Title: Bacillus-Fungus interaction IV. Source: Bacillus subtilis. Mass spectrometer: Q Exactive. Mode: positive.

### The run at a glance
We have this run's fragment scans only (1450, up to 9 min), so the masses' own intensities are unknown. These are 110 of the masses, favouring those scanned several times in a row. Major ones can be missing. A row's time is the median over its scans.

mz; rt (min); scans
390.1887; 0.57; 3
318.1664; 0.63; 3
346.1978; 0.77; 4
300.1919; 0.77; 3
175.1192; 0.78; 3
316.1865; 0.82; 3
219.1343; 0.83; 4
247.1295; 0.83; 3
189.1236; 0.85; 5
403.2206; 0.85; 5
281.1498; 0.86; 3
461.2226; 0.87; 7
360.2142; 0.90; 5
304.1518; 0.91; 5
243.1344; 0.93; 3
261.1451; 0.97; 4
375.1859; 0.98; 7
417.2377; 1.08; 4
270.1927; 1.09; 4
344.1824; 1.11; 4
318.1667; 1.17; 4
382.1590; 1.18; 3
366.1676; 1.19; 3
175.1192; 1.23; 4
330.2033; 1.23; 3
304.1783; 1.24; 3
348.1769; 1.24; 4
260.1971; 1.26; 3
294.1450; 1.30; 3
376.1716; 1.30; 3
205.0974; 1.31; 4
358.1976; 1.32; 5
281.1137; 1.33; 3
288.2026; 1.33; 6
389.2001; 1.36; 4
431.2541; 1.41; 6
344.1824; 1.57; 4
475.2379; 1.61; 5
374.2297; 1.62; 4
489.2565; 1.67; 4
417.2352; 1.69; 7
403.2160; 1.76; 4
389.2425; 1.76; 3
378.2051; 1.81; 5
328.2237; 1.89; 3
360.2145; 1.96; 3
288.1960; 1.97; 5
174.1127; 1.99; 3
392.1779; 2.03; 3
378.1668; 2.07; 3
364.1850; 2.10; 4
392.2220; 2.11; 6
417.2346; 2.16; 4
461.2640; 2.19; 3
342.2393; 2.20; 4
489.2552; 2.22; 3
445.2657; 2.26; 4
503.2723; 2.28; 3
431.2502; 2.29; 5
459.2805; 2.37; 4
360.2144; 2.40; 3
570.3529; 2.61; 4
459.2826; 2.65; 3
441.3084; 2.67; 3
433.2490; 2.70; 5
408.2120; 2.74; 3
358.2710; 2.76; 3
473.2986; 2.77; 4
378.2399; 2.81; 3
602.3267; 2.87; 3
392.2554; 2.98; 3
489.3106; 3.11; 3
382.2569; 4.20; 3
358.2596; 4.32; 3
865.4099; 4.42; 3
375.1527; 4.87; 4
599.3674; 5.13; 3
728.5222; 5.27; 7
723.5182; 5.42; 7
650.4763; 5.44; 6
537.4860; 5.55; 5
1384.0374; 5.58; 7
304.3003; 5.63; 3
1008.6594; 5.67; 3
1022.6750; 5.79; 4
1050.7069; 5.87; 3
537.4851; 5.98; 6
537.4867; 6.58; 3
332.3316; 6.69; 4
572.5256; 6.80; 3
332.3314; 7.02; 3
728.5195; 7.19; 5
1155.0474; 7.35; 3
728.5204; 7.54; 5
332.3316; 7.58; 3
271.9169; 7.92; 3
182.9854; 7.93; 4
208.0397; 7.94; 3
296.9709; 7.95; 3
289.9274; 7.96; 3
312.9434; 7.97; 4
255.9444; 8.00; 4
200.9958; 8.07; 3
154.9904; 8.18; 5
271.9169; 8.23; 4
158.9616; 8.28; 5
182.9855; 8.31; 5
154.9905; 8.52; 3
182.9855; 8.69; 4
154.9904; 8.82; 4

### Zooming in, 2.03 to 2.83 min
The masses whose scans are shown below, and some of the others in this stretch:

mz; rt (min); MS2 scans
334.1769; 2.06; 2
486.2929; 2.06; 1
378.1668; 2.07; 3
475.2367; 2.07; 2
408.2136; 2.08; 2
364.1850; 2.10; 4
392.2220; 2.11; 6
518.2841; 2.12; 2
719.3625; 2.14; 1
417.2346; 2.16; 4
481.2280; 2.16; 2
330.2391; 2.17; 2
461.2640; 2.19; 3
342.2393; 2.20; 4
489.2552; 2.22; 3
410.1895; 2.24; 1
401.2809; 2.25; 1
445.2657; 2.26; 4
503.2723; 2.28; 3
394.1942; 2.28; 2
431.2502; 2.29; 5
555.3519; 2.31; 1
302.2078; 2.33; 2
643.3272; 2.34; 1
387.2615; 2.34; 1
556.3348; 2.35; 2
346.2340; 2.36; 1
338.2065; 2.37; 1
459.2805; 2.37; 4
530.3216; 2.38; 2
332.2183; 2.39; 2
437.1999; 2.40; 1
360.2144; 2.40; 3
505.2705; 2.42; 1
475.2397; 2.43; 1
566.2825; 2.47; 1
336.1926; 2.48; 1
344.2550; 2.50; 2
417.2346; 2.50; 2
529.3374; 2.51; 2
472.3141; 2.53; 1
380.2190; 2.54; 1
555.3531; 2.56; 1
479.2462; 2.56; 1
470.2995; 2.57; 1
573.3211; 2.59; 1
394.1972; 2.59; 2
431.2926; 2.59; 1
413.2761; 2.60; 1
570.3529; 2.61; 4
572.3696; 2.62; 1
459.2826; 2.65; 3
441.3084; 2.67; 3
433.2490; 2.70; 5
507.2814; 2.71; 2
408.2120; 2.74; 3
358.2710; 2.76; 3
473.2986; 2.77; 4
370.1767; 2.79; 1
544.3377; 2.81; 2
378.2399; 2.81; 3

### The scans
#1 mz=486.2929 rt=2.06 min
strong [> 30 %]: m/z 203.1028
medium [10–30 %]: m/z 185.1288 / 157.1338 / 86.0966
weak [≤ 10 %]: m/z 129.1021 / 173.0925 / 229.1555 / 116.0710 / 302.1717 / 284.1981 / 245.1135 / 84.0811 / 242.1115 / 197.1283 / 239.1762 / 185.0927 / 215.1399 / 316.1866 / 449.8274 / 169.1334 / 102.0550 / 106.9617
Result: The ion is C22H40N5O7+. Another ion of the same compound would help confirm this. (p = 0.95).
Fragment ions: m/z 86.0966 C5H12N+; m/z 116.0710 C5H10NO2+; m/z 129.1021 C6H13N2O+; m/z 157.1338 C8H17N2O+; m/z 173.0925 C7H13N2O3+; m/z 185.1288 C9H17N2O2+; m/z 203.1028 C8H15N2O4+; m/z 229.1555 C11H21N2O3+

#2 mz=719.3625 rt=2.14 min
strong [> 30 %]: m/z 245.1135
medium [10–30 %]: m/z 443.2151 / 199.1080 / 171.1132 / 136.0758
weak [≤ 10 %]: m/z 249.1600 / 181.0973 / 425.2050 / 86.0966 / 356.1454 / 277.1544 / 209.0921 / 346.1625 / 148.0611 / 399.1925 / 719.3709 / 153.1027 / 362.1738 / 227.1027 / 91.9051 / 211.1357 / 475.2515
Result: Likely formula C34H50N6O11 ([M+H]+, ion C34H51N6O11+). (p = 0.99). Class: Polypeptides.
Fragment ions: m/z 86.0966 C5H12N+; m/z 136.0758 C8H10NO+; m/z 171.1132 C8H15N2O2+; m/z 181.0973 C9H13N2O2+; m/z 199.1080 C9H15N2O3+; m/z 245.1135 C10H17N2O5+; m/z 249.1600 C14H21N2O2+; m/z 277.1544 C15H21N2O3+; m/z 443.2151 C19H31N4O8+

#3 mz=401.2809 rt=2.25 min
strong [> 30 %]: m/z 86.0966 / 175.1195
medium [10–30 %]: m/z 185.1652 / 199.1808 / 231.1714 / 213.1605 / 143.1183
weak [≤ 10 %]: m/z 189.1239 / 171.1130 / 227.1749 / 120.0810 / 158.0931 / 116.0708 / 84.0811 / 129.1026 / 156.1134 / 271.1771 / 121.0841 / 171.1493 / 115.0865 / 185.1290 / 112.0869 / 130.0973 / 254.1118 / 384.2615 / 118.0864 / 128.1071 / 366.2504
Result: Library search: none. Formula: undetermined. By mass alone: 143.1183 C7H15N2O+, 129.1026 C6H13N2O+, 120.0810 C8H10N+, 116.0708 C5H10NO2+, 86.0966 C5H12N+, 84.0811 C5H10N+.

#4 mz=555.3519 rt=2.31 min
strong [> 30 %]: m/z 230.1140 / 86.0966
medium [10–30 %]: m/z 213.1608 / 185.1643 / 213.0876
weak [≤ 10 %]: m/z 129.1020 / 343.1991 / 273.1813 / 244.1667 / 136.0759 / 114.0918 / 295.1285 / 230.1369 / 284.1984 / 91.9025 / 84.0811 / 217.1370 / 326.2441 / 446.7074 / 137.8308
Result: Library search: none. Formula: undetermined. By mass alone: 136.0759 C8H10NO+, 114.0918 C6H12NO+, 86.0966 C5H12N+.

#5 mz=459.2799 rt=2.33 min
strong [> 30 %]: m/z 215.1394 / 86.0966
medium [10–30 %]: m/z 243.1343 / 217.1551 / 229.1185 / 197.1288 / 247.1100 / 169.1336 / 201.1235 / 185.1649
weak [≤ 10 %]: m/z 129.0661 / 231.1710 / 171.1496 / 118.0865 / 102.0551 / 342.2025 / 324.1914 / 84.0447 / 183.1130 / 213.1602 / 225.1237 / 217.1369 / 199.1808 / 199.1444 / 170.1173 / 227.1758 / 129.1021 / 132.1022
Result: Likely formula C21H38N4O7 ([M+H]+, ion C21H39N4O7+). (p = 0.85).
Fragment ions: m/z 84.0447 C4H6NO+; m/z 86.0966 C5H12N+; m/z 102.0551 C4H8NO2+; m/z 118.0865 C5H12NO2+; m/z 129.0661 C5H9N2O2+; m/z 169.1336 C9H17N2O+; m/z 171.1496 C9H19N2O+; m/z 183.1130 C9H15N2O2+; m/z 185.1649 C10H21N2O+; m/z 197.1288 C10H17N2O2+; m/z 199.1808 C11H23N2O+; m/z 201.1235 C9H17N2O3+; m/z 213.1602 C11H21N2O2+; m/z 215.1394 C10H19N2O3+; m/z 217.1551 C10H21N2O3+; m/z 225.1237 C11H17N2O3+; m/z 229.1185 C10H17N2O4+; m/z 231.1710 C11H23N2O3+; m/z 243.1343 C11H19N2O4+; m/z 247.1100 C16H13N3+•; m/z 324.1914 C16H26N3O4+; m/z 342.2025 C16H28N3O5+

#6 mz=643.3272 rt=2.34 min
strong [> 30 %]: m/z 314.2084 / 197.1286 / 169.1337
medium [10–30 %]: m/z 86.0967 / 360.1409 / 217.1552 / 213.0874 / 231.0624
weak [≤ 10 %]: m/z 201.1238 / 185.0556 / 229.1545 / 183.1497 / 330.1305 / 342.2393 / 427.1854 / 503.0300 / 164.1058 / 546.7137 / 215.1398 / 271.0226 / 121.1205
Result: Likely formula C28H46N6O11 ([M+H]+, ion C28H47N6O11+). (p = 0.98).
Fragment ions: m/z 86.0967 C5H12N+; m/z 169.1337 C9H17N2O+; m/z 183.1497 C10H19N2O+; m/z 185.0556 C7H9N2O4+; m/z 197.1286 C10H17N2O2+; m/z 201.1238 C9H17N2O3+; m/z 213.0874 C9H13N2O4+; m/z 215.1398 C10H19N2O3+; m/z 217.1552 C10H21N2O3+; m/z 229.1545 C11H21N2O3+; m/z 314.2084 C15H28N3O4+; m/z 330.1305 C13H20N3O7+; m/z 342.2393 C17H32N3O4+; m/z 360.1409 C14H22N3O8+

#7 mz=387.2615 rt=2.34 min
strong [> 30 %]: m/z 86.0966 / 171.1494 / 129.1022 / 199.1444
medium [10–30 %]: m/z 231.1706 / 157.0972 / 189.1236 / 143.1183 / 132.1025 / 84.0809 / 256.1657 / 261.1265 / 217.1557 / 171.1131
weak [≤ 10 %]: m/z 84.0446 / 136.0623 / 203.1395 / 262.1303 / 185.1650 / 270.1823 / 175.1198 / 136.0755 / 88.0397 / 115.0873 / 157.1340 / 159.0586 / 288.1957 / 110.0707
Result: Likely formula C18H34N4O5 ([M+H]+, ion C18H35N4O5+). (p = 0.94). Class: Polypeptides.
Fragment ions: m/z 84.0446 C4H6NO+; m/z 84.0809 C5H10N+; m/z 86.0966 C5H12N+; m/z 88.0397 C3H6NO2+; m/z 110.0707 C5H8N3+; m/z 115.0873 C5H11N2O+; m/z 129.1022 C6H13N2O+; m/z 132.1025 C6H14NO2+; m/z 136.0755 C8H10NO+; m/z 143.1183 C7H15N2O+; m/z 157.0972 C7H13N2O2+; m/z 157.1340 C8H17N2O+; m/z 171.1131 C8H15N2O2+; m/z 171.1494 C9H19N2O+; m/z 175.1198 C6H15N4O2+; m/z 185.1650 C10H21N2O+; m/z 189.1236 C8H17N2O3+; m/z 199.1444 C10H19N2O2+; m/z 203.1395 C9H19N2O3+; m/z 217.1557 C10H21N2O3+; m/z 231.1706 C11H23N2O3+; m/z 256.1657 C12H22N3O3+; m/z 270.1823 C13H24N3O3+

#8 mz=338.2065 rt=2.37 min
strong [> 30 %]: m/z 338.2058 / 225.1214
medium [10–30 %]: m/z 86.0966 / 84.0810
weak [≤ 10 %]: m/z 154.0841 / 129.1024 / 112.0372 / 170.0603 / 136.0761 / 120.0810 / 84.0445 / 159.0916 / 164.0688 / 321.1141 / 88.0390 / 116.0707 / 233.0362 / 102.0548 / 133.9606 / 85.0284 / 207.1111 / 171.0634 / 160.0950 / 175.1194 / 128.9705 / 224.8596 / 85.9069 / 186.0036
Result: Likely formula C15H29N3O4 ([M+Na]+, ion C15H29N3NaO4+). (p = 0.94).
Fragment ions: m/z 84.0445 C4H6NO+; m/z 84.0810 C5H10N+; m/z 86.0966 C5H12N+; m/z 112.0372 C3H7NNaO2+; m/z 120.0810 C8H10N+; m/z 129.1024 C6H13N2O+; m/z 136.0761 C8H10NO+; m/z 154.0841 C6H13NNaO2+; m/z 159.0916 C10H11N2+; m/z 164.0688 C7H11NNaO2+; m/z 170.0603 C11H8NO+; m/z 225.1214 C9H18N2NaO3+; m/z 338.2058 C15H29N3NaO4+ (precursor)

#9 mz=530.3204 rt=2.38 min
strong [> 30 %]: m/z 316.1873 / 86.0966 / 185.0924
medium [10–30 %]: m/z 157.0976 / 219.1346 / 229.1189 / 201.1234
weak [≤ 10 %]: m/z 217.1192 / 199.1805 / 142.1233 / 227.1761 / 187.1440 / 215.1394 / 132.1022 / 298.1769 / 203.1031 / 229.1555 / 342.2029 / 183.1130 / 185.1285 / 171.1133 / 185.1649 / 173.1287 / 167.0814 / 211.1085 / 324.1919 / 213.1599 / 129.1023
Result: [M+H]+ of C24H43N5O8; a weak lead is CCC(C)C(N)C(=O)NC(C(=O)N1CCCC1C(=O)NC(CO)C(=O)NC(CC(C)C)C(=O)O)C(C)O or something close to it. (p = 0.51). Class: Polypeptides.
Fragment ions: m/z 86.0966 C5H12N+; m/z 132.1022 C6H14NO2+; m/z 142.1233 C8H16NO+; m/z 157.0976 C7H13N2O2+; m/z 171.1133 C8H15N2O2+; m/z 183.1130 C9H15N2O2+; m/z 185.0924 C8H13N2O3+; m/z 185.1285 C9H17N2O2+; m/z 185.1649 C10H21N2O+; m/z 187.1440 C9H19N2O2+; m/z 199.1805 C11H23N2O+; m/z 201.1234 C9H17N2O3+; m/z 203.1031 C8H15N2O4+; m/z 215.1394 C10H19N2O3+; m/z 217.1192 C9H17N2O4+; m/z 219.1346 C9H19N2O4+; m/z 227.1761 C12H23N2O2+; m/z 229.1189 C10H17N2O4+; m/z 229.1555 C11H21N2O3+; m/z 298.1769 C14H24N3O4+; m/z 316.1873 C14H26N3O5+; m/z 342.2029 C16H28N3O5+

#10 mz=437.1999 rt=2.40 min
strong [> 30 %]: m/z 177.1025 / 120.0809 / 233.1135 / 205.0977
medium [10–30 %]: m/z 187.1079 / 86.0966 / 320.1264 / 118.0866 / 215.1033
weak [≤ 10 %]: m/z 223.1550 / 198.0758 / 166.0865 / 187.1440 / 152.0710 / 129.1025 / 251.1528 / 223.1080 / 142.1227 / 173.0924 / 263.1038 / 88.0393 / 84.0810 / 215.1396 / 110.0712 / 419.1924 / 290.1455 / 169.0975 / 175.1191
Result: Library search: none. Formula candidates: C15H29N6O9+, score 0.10. By mass alone: 173.0924 C7H13N2O3+, 152.0710 C8H10NO2+, 129.1025 C6H13N2O+, 120.0809 C8H10N+, 118.0866 C5H12NO2+, 88.0393 C3H6NO2+, 86.0966 C5H12N+, 84.0810 C5H10N+.

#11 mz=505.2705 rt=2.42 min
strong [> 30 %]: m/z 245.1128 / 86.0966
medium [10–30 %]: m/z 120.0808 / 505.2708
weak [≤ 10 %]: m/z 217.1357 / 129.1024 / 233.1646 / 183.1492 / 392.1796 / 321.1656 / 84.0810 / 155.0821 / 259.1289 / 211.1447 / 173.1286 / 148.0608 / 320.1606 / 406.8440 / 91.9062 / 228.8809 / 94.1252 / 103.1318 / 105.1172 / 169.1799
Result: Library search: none. Formula candidates: C30H37N2O5+, score 0.37. By mass alone: 129.1024 C6H13N2O+, 120.0808 C8H10N+, 86.0966 C5H12N+.

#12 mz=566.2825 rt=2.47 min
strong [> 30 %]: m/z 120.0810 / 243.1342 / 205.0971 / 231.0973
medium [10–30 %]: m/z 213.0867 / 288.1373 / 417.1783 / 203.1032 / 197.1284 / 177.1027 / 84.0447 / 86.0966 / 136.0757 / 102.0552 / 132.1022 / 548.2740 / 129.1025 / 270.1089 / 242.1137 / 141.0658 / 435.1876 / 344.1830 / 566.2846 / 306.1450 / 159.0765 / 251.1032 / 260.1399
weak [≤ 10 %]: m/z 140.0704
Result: Likely formula C26H39N5O9 ([M+H]+, ion C26H40N5O9+). (p = 0.99). Class: Polypeptides.
Fragment ions: m/z 84.0447 C4H6NO+; m/z 86.0966 C5H12N+; m/z 102.0552 C4H8NO2+; m/z 120.0810 C8H10N+; m/z 129.1025 C6H13N2O+; m/z 132.1022 C6H14NO2+; m/z 136.0757 C8H10NO+; m/z 140.0704 C7H10NO2+; m/z 141.0658 C6H9N2O2+; m/z 159.0765 C6H11N2O3+; m/z 177.1027 C10H13N2O+; m/z 197.1284 C10H17N2O2+; m/z 203.1032 C8H15N2O4+; m/z 205.0971 C11H13N2O2+; m/z 213.0867 C9H13N2O4+; m/z 231.0973 C9H15N2O5+; m/z 242.1137 C10H16N3O4+; m/z 243.1342 C11H19N2O4+; m/z 251.1032 C12H15N2O4+; m/z 260.1399 C14H18N3O2+; m/z 270.1089 C11H16N3O5+; m/z 306.1450 C15H20N3O4+; m/z 344.1830 C15H26N3O6+; m/z 417.1783 C20H25N4O6+; m/z 435.1876 C20H27N4O7+; m/z 548.2740 C26H38N5O8+; m/z 566.2846 C26H40N5O9+ (precursor)

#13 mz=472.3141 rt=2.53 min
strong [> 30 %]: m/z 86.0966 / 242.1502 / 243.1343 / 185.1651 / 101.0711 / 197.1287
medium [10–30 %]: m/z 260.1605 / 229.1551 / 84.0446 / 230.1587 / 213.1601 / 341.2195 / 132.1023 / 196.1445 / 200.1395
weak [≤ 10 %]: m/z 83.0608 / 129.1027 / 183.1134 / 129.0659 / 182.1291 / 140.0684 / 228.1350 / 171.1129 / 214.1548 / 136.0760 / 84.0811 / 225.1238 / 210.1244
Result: Best ion formula, uncertain: C22H42N5O6+. The call may need more than this one scan. (p = 0.64).
Fragment ions: m/z 83.0608 C4H7N2+; m/z 84.0446 C4H6NO+; m/z 84.0811 C5H10N+; m/z 86.0966 C5H12N+; m/z 101.0711 C4H9N2O+; m/z 129.0659 C5H9N2O2+; m/z 129.1027 C6H13N2O+; m/z 132.1023 C6H14NO2+; m/z 136.0760 C8H10NO+; m/z 171.1129 C8H15N2O2+; m/z 182.1291 C9H16N3O+; m/z 183.1134 C9H15N2O2+; m/z 185.1651 C10H21N2O+; m/z 196.1445 C10H18N3O+; m/z 197.1287 C10H17N2O2+; m/z 200.1395 C9H18N3O2+; m/z 210.1244 C10H16N3O2+; m/z 213.1601 C11H21N2O2+; m/z 214.1548 C10H20N3O2+; m/z 225.1238 C11H17N2O3+; m/z 228.1350 C10H18N3O3+; m/z 229.1551 C11H21N2O3+; m/z 242.1502 C11H20N3O3+; m/z 243.1343 C11H19N2O4+; m/z 260.1605 C11H22N3O4+; m/z 341.2195 C16H29N4O4+

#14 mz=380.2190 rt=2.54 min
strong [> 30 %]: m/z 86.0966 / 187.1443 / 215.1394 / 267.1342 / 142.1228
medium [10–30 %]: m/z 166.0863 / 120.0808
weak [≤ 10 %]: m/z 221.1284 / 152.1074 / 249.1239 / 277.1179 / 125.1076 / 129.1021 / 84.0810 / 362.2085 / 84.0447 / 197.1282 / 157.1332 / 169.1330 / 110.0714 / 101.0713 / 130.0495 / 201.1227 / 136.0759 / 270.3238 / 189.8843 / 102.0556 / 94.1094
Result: [M+H]+ of C19H29N3O5; a weak lead is Ile-Thr-Phe, CCC(C)C(N)C(=O)NC(C(=O)NC(Cc1ccccc1)C(=O)O)C(C)O or something close to it. (p = 0.57). Class: Polypeptides.
Fragment ions: m/z 86.0966 C5H12N+; m/z 120.0808 C8H10N+; m/z 125.1076 C7H13N2+; m/z 142.1228 C8H16NO+; m/z 152.1074 C9H14NO+; m/z 166.0863 C9H12NO2+; m/z 187.1443 C9H19N2O2+; m/z 215.1394 C10H19N2O3+; m/z 221.1284 C12H17N2O2+; m/z 249.1239 C13H17N2O3+; m/z 267.1342 C13H19N2O4+; m/z 277.1179 C14H17N2O4+

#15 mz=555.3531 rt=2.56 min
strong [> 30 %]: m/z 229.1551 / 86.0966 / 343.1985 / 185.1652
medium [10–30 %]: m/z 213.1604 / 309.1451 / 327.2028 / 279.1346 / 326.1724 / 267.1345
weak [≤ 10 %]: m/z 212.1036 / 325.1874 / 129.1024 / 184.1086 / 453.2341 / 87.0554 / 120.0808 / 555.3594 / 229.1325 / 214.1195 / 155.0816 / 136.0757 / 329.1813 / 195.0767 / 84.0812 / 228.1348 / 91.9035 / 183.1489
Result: Likely formula C26H46N6O7 ([M+H]+, ion C26H47N6O7+). (p = 0.95). Class: Polypeptides.
Fragment ions: m/z 84.0812 C5H10N+; m/z 86.0966 C5H12N+; m/z 87.0554 C3H7N2O+; m/z 120.0808 C8H10N+; m/z 129.1024 C6H13N2O+; m/z 136.0757 C8H10NO+; m/z 155.0816 C7H11N2O2+; m/z 184.1086 C8H14N3O2+; m/z 185.1652 C10H21N2O+; m/z 195.0767 C9H11N2O3+; m/z 212.1036 C9H14N3O3+; m/z 213.1604 C11H21N2O2+; m/z 214.1195 C9H16N3O3+; m/z 229.1551 C11H21N2O3+; m/z 309.1451 C15H21N2O5+; m/z 325.1874 C15H25N4O4+; m/z 326.1724 C15H24N3O5+; m/z 327.2028 C15H27N4O4+; m/z 329.1813 C14H25N4O5+; m/z 343.1985 C15H27N4O5+; m/z 453.2341 C21H33N4O7+

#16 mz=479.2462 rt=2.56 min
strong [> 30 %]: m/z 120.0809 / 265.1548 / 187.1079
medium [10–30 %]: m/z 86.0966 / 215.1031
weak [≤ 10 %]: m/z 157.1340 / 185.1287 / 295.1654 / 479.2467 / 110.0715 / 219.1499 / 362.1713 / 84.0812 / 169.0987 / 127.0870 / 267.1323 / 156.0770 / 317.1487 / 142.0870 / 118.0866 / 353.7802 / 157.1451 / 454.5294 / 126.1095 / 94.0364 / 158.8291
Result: Likely formula C21H36N4O7 ([M+Na]+, ion C21H36N4NaO7+). Another ion of the same compound would help confirm this. (p = 0.70).
Fragment ions: m/z 86.0966 C5H12N+; m/z 120.0809 C8H10N+; m/z 157.1340 C8H17N2O+; m/z 185.1287 C9H17N2O2+; m/z 187.1079 C8H15N2O3+; m/z 215.1031 C9H15N2O4+; m/z 265.1548 C14H21N2O3+; m/z 295.1654 C15H23N2O4+; m/z 479.2467 C21H36N4NaO7+ (precursor)

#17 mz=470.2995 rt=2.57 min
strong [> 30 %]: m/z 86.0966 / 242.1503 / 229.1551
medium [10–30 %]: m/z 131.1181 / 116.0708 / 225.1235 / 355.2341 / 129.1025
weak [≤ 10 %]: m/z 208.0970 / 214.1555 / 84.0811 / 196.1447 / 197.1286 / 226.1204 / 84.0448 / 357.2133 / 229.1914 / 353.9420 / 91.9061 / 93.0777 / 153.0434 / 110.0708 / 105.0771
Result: Likely formula C22H39N5O6 ([M+H]+, ion C22H40N5O6+). (p = 0.98).
Fragment ions: m/z 86.0966 C5H12N+; m/z 116.0708 C5H10NO2+; m/z 129.1025 C6H13N2O+; m/z 131.1181 C6H15N2O+; m/z 208.0970 C11H14NO3+; m/z 214.1555 C10H20N3O2+; m/z 225.1235 C11H17N2O3+; m/z 229.1551 C11H21N2O3+; m/z 242.1503 C11H20N3O3+; m/z 355.2341 C17H31N4O4+

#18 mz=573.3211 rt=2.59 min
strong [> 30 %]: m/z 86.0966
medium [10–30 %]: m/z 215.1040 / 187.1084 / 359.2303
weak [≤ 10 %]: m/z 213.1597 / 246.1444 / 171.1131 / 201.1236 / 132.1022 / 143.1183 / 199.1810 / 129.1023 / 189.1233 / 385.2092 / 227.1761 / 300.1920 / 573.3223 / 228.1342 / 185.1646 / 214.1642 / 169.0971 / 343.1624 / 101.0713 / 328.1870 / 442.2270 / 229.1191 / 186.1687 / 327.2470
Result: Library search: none. Formula candidates: C28H49N2O8S+, score 0.11. By mass alone: 143.1183 C7H15N2O+, 132.1022 C6H14NO2+, 86.0966 C5H12N+.

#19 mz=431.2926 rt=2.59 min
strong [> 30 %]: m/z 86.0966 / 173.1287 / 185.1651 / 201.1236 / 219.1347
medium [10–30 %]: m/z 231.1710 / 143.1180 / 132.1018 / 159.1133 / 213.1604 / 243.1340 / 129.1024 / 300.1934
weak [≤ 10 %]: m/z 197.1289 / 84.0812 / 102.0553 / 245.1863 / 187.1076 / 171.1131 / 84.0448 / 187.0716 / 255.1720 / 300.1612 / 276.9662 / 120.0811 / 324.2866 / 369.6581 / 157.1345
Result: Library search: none. Formula candidates: C25H39N2O4+, score 0.14. By mass alone: 173.1287 C8H17N2O2+, 171.1131 C8H15N2O2+, 159.1133 C7H15N2O2+, 143.1180 C7H15N2O+, 129.1024 C6H13N2O+, 102.0553 C4H8NO2+, 86.0966 C5H12N+, 84.0812 C5H10N+, 84.0448 C4H6NO+.

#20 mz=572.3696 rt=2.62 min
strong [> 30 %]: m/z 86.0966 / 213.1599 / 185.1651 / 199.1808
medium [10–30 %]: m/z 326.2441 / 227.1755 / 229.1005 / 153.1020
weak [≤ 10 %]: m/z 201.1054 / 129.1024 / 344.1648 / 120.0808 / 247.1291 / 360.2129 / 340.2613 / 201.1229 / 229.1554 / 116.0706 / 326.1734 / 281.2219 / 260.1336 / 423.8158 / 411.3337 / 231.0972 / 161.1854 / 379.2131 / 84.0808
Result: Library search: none. Formula candidates: C32H50N3O6+, score 0.21. By mass alone: 129.1024 C6H13N2O+, 120.0808 C8H10N+, 86.0966 C5H12N+.

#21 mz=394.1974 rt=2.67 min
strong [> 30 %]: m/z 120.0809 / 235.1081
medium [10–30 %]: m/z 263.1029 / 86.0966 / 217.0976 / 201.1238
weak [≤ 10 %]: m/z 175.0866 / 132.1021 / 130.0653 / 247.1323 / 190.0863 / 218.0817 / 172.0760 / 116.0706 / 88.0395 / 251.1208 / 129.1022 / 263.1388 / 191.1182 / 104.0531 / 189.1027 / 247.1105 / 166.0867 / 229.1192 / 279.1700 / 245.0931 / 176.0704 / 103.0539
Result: Likely formula C19H27N3O6 ([M+H]+, ion C19H28N3O6+). (p = 0.99). Class: Polypeptides.
Fragment ions: m/z 86.0966 C5H12N+; m/z 120.0809 C8H10N+; m/z 130.0653 C9H8N+; m/z 132.1021 C6H14NO2+; m/z 175.0866 C10H11N2O+; m/z 190.0863 C11H12NO2+; m/z 201.1238 C9H17N2O3+; m/z 217.0976 C12H13N2O2+; m/z 218.0817 C12H12NO3+; m/z 235.1081 C12H15N2O3+; m/z 247.1323 C15H19O3+; m/z 263.1029 C13H15N2O4+

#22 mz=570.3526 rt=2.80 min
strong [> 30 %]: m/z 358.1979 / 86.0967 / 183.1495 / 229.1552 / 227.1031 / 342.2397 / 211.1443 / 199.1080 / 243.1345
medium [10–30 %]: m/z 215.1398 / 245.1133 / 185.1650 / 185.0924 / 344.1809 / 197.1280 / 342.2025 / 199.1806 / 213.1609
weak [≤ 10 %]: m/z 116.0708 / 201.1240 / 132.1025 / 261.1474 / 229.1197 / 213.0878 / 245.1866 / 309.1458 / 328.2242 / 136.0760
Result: Best ion formula, uncertain: C27H48N5O8+. (p = 0.58).
Fragment ions: m/z 86.0967 C5H12N+; m/z 116.0708 C5H10NO2+; m/z 132.1025 C6H14NO2+; m/z 136.0760 C8H10NO+; m/z 183.1495 C10H19N2O+; m/z 185.0924 C8H13N2O3+; m/z 185.1650 C10H21N2O+; m/z 197.1280 C10H17N2O2+; m/z 199.1080 C9H15N2O3+; m/z 199.1806 C11H23N2O+; m/z 201.1240 C9H17N2O3+; m/z 211.1443 C11H19N2O2+; m/z 213.0878 C9H13N2O4+; m/z 213.1609 C11H21N2O2+; m/z 215.1398 C10H19N2O3+; m/z 227.1031 C10H15N2O4+; m/z 229.1197 C10H17N2O4+; m/z 229.1552 C11H21N2O3+; m/z 243.1345 C11H19N2O4+; m/z 245.1133 C10H17N2O5+; m/z 245.1866 C12H25N2O3+; m/z 309.1458 C15H21N2O5+; m/z 328.2242 C16H30N3O4+; m/z 342.2025 C16H28N3O5+; m/z 342.2397 C17H32N3O4+; m/z 344.1809 C15H26N3O6+; m/z 358.1979 C16H28N3O6+

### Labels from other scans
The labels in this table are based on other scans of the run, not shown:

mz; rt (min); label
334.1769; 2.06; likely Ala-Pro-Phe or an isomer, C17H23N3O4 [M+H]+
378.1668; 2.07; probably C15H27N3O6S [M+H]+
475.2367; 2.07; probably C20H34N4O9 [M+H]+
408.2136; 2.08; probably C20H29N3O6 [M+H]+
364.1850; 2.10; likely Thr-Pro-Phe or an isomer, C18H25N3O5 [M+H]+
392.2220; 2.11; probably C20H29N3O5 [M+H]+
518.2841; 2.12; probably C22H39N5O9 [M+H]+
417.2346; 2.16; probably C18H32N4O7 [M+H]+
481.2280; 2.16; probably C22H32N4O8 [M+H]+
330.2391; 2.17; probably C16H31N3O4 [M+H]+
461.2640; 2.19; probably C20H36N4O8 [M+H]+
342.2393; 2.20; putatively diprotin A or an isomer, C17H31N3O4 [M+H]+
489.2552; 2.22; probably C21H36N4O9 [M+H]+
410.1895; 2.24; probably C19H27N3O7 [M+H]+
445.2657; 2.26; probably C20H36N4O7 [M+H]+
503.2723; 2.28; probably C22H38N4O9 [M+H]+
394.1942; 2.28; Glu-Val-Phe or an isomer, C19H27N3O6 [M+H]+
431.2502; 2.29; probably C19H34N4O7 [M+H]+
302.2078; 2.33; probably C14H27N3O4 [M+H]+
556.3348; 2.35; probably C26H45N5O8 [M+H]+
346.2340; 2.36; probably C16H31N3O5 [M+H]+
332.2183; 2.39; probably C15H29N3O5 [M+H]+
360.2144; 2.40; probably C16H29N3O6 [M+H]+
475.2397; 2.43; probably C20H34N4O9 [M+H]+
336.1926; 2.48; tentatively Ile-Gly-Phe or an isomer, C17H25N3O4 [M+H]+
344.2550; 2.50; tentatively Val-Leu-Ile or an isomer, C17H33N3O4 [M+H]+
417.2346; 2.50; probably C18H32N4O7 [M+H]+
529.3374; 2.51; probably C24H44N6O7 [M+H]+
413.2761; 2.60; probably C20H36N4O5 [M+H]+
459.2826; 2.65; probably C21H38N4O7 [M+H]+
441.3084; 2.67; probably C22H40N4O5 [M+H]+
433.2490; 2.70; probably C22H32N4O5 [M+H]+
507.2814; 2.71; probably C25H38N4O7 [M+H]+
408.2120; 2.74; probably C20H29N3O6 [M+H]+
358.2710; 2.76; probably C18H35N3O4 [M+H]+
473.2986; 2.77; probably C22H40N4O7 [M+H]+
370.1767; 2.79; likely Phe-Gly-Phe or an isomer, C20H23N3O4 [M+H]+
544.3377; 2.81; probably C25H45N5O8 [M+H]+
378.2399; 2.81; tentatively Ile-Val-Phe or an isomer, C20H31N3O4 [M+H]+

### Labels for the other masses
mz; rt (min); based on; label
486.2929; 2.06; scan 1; probably C22H40N5O7+
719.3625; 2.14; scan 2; probably C34H50N6O11 [M+H]+
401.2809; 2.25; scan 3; unlabelled
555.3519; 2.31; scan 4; unlabelled
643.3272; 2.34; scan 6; probably C28H46N6O11 [M+H]+
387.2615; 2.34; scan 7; probably C18H34N4O5 [M+H]+
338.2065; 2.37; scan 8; probably C15H29N3O4 [M+Na]+
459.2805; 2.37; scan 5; probably C21H38N4O7 [M+H]+
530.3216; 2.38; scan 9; tentatively CCC(C)C(N)C(=O)NC(C(=O)N1CCCC1C(=O)NC(CO)C(=O)NC(CC(C)C)C(=O)O)C(C)O or an isomer, C24H43N5O8 [M+H]+
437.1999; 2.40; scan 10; unlabelled
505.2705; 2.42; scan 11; unlabelled
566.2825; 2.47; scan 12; probably C26H39N5O9 [M+H]+
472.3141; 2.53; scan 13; tentatively C22H42N5O6+
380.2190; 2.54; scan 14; tentatively Ile-Thr-Phe or an isomer, C19H29N3O5 [M+H]+
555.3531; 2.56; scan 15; probably C26H46N6O7 [M+H]+
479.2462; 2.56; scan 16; probably C21H36N4O7 [M+Na]+
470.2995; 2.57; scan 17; probably C22H39N5O6 [M+H]+
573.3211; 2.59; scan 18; unlabelled
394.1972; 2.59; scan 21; probably C19H27N3O6 [M+H]+
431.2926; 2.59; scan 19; unlabelled
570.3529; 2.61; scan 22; tentatively C27H48N5O8+
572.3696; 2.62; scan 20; unlabelled